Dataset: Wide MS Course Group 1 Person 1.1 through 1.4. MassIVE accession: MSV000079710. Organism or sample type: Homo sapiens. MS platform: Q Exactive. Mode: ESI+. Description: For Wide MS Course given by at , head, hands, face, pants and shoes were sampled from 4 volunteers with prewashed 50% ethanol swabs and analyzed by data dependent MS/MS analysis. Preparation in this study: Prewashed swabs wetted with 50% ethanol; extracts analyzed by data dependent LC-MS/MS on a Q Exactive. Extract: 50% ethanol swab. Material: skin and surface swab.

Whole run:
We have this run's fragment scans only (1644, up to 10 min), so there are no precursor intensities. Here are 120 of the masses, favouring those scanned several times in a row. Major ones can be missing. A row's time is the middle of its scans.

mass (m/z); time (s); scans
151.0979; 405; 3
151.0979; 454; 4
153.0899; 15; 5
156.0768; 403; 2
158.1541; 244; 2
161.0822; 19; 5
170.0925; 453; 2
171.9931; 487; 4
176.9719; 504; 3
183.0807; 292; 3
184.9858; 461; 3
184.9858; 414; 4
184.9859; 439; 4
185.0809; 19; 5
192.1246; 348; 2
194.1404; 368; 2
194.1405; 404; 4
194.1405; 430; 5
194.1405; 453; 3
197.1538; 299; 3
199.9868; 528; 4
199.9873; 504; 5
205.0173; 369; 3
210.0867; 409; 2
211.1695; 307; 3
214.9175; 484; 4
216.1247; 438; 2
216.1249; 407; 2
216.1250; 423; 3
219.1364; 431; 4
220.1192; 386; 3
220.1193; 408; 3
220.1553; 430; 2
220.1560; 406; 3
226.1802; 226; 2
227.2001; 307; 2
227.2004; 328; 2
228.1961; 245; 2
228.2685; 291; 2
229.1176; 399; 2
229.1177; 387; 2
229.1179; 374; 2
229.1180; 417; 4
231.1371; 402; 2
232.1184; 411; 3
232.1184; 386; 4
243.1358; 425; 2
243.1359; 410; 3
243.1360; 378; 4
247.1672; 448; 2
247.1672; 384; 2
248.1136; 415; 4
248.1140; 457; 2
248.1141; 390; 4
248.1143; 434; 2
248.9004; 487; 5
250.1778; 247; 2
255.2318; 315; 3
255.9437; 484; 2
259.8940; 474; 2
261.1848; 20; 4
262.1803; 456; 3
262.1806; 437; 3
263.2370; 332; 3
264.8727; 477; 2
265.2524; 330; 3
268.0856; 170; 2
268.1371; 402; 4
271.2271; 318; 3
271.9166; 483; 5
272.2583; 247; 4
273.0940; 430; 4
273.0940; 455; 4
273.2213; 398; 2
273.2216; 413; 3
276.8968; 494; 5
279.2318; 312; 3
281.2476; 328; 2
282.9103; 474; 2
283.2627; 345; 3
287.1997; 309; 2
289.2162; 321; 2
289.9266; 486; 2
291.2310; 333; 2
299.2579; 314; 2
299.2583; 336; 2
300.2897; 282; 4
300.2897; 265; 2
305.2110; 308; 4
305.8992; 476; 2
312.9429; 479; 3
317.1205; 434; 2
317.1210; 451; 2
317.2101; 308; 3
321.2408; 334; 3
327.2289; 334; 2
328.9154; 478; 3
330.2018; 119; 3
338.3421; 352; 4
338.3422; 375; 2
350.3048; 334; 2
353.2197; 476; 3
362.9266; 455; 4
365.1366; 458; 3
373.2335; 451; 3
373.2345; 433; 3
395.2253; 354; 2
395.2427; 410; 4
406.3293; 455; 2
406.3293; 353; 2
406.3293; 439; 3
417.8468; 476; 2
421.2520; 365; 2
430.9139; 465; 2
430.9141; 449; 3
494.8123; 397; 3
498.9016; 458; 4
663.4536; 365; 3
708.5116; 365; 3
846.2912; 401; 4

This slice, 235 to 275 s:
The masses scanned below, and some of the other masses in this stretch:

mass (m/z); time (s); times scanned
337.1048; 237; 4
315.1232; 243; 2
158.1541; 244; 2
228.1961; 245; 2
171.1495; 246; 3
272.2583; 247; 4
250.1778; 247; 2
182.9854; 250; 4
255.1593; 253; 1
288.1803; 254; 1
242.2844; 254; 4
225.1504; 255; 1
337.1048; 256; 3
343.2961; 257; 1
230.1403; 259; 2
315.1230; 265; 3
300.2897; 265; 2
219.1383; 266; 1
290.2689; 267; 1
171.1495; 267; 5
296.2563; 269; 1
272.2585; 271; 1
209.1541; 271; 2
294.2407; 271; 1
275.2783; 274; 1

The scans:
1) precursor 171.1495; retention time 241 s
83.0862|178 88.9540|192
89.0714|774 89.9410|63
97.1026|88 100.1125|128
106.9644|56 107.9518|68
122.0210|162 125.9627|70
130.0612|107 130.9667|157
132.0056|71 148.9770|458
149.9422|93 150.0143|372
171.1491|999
The ion is C9H19N2O+. A better scan would help confirm this.

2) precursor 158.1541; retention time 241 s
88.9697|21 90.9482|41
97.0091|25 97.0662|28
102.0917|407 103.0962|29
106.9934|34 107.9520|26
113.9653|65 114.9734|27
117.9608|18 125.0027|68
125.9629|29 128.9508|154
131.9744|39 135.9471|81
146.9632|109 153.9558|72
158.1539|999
Tentative composition C9H20NO+.

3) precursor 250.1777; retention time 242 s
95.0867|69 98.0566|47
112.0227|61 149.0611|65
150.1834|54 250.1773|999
The ion is C13H25NNaO2+. This ion alone may not settle the call.

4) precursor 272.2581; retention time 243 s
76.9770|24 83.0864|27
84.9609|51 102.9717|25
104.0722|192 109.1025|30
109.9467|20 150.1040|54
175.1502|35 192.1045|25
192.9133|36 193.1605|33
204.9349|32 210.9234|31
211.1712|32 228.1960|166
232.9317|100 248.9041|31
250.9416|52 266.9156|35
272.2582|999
Tentative composition C16H34NO2+.

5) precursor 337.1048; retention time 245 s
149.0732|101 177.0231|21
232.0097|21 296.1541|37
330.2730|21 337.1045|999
The ion is C18H18NaO5+. This ion alone may not settle the call.

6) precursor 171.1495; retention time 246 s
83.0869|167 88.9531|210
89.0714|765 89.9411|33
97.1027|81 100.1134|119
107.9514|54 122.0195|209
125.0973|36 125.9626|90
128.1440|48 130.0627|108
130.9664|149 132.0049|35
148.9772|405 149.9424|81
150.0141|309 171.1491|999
The ion is C9H19N2O+. A better scan would help confirm this.

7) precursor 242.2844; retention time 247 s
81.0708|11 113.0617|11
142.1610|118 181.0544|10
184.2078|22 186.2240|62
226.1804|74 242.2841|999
The ion is C16H36N+. A better scan would help confirm this.

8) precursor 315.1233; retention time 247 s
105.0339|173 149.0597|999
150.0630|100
[M+H]+ of C18H18O5; best candidate, uncertain: Diethylene glycol dibenzoate, O=C(OCCOCCOC(=O)c1ccccc1)c1ccccc1.
Peak formulas, by exact mass:
149.0597 C9H9O2+ loss of C9H10O3
105.0339 C7H5O+
Possible structures for C18H18O5 [M+H]+ (probability):
0.52 Diethylene glycol dibenzoate, O=C(OCCOCCOC(=O)c1ccccc1)c1ccccc1
0.48 other

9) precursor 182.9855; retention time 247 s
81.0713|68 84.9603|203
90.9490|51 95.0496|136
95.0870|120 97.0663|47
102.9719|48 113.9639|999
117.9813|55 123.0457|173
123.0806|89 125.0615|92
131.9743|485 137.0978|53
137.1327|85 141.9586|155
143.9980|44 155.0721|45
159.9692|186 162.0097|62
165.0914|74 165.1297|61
Likely inorganic or metal-containing ion.

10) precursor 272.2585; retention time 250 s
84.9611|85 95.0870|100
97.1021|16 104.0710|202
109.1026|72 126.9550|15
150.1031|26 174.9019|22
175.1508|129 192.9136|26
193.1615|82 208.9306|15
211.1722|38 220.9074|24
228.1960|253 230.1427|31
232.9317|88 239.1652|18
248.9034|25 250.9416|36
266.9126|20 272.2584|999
The ion is C16H34NO2+.

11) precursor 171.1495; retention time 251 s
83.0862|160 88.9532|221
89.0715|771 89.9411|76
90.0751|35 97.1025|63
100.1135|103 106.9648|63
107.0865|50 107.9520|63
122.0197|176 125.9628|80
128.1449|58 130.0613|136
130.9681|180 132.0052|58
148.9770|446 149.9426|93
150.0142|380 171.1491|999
The ion is C9H19N2O+. A better scan would help confirm this.

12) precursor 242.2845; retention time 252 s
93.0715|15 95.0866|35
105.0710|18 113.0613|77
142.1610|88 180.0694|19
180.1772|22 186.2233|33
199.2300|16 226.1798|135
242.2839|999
The ion is C16H36N+.

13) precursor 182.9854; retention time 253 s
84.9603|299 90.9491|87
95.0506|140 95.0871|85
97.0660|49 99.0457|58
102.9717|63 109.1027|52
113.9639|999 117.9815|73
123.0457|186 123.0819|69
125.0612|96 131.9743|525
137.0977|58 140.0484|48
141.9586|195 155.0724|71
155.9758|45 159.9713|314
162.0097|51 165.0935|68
Likely inorganic or metal-containing ion.

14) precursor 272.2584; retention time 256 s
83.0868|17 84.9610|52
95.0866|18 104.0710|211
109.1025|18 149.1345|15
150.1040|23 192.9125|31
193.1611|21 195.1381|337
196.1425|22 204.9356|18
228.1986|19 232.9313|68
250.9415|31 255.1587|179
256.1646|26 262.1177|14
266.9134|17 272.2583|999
The ion is C16H34NO2+. A better scan would help confirm this.

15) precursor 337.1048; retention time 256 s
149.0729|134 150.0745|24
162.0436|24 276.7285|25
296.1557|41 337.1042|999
The ion is C18H18NaO5+. This ion alone may not settle the call.

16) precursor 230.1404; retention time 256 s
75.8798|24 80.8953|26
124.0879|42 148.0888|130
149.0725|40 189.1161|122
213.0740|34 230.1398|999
The ion is C12H16N5+. A better scan would help confirm this.

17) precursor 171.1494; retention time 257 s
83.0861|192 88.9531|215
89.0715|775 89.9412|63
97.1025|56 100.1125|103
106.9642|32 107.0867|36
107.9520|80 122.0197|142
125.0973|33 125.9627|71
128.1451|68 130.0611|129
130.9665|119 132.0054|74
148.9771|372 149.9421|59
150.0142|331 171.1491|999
The ion is C9H19N2O+. A better scan would help confirm this.

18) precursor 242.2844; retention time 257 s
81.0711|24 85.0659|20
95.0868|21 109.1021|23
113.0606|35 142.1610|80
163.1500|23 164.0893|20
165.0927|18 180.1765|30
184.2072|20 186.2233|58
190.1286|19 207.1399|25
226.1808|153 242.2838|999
The ion is C16H36N+. A better scan would help confirm this.

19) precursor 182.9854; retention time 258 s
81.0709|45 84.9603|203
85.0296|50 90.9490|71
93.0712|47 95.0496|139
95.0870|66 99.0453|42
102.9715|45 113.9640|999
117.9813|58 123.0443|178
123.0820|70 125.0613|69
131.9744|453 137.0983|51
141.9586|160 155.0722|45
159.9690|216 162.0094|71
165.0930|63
Likely inorganic or metal-containing ion.

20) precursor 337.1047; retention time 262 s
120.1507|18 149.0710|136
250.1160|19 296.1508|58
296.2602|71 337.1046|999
The ion is C18H18NaO5+. This ion alone may not settle the call.

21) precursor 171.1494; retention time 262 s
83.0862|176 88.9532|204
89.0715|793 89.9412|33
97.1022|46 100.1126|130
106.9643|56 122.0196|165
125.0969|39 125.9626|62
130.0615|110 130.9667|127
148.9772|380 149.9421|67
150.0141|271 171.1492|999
The ion is C9H19N2O+. A better scan would help confirm this.

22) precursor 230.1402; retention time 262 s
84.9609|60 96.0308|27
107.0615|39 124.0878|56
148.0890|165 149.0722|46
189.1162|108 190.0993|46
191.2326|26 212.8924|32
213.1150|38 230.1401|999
The ion is C12H16N5+. A better scan would help confirm this.

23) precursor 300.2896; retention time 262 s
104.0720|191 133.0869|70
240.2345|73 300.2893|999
The ion is C18H38NO2+.

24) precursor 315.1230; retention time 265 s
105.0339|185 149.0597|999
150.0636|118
[M+H]+ of C18H18O5; best candidate, uncertain: Diethylene glycol dibenzoate, O=C(OCCOCCOC(=O)c1ccccc1)c1ccccc1.
Peak formulas, by exact mass:
149.0597 C9H9O2+ loss of C9H10O3
105.0339 C7H5O+
Possible structures for C18H18O5 [M+H]+ (probability):
0.52 Diethylene glycol dibenzoate, O=C(OCCOCCOC(=O)c1ccccc1)c1ccccc1
0.48 other

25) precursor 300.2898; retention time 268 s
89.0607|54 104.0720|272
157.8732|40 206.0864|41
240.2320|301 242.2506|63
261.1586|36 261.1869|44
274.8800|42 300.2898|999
The ion is C18H38NO2+.

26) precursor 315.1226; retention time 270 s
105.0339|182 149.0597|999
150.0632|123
[M+H]+ of C18H18O5; best candidate, uncertain: Diethylene glycol dibenzoate, O=C(OCCOCCOC(=O)c1ccccc1)c1ccccc1.
Peak formulas, by exact mass:
149.0597 C9H9O2+ loss of C9H10O3
105.0339 C7H5O+
Possible structures for C18H18O5 [M+H]+ (probability):
0.52 Diethylene glycol dibenzoate, O=C(OCCOCCOC(=O)c1ccccc1)c1ccccc1
0.48 other

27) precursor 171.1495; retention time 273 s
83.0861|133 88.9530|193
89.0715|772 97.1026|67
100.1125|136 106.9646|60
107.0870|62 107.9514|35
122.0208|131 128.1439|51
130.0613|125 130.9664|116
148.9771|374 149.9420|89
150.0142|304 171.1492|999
The ion is C9H19N2O+. A better scan would help confirm this.

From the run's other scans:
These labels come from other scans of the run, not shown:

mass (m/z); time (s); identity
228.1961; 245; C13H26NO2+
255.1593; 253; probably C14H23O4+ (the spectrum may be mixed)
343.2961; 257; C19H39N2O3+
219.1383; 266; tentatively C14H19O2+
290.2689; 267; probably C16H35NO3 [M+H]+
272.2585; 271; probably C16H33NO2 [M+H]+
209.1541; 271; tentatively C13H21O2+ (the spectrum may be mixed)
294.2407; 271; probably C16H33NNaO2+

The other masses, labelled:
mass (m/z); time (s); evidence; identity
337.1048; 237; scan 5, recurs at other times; probably C18H18NaO5+ (perhaps background, or a peak's tail)
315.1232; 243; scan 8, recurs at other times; tentatively Diethylene glycol dibenzoate, C18H18O5 [M+H]+, usually a lab contaminant (perhaps background, or a peak's tail)
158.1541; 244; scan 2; tentatively C9H20NO+
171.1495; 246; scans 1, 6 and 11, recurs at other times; probably C9H19N2O+ (perhaps background, or a peak's tail)
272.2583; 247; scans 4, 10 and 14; tentatively C16H34NO2+
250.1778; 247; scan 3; probably C13H25NNaO2+
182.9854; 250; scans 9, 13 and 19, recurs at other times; probably an inorganic or metal-containing ion (perhaps background, or a peak's tail)
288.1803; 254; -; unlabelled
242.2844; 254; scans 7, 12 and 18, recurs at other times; probably C16H36N+ (perhaps background, or a peak's tail)
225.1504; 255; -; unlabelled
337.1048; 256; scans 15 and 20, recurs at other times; probably C18H18NaO5+ (perhaps background, or a peak's tail)
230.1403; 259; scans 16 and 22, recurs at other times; probably C12H16N5+ (perhaps background, or a peak's tail)
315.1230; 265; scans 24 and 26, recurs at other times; tentatively Diethylene glycol dibenzoate, C18H18O5 [M+H]+, usually a lab contaminant (perhaps background, or a peak's tail)
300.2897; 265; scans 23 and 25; probably C18H38NO2+
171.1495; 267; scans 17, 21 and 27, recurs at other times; probably C9H19N2O+ (perhaps background, or a peak's tail)
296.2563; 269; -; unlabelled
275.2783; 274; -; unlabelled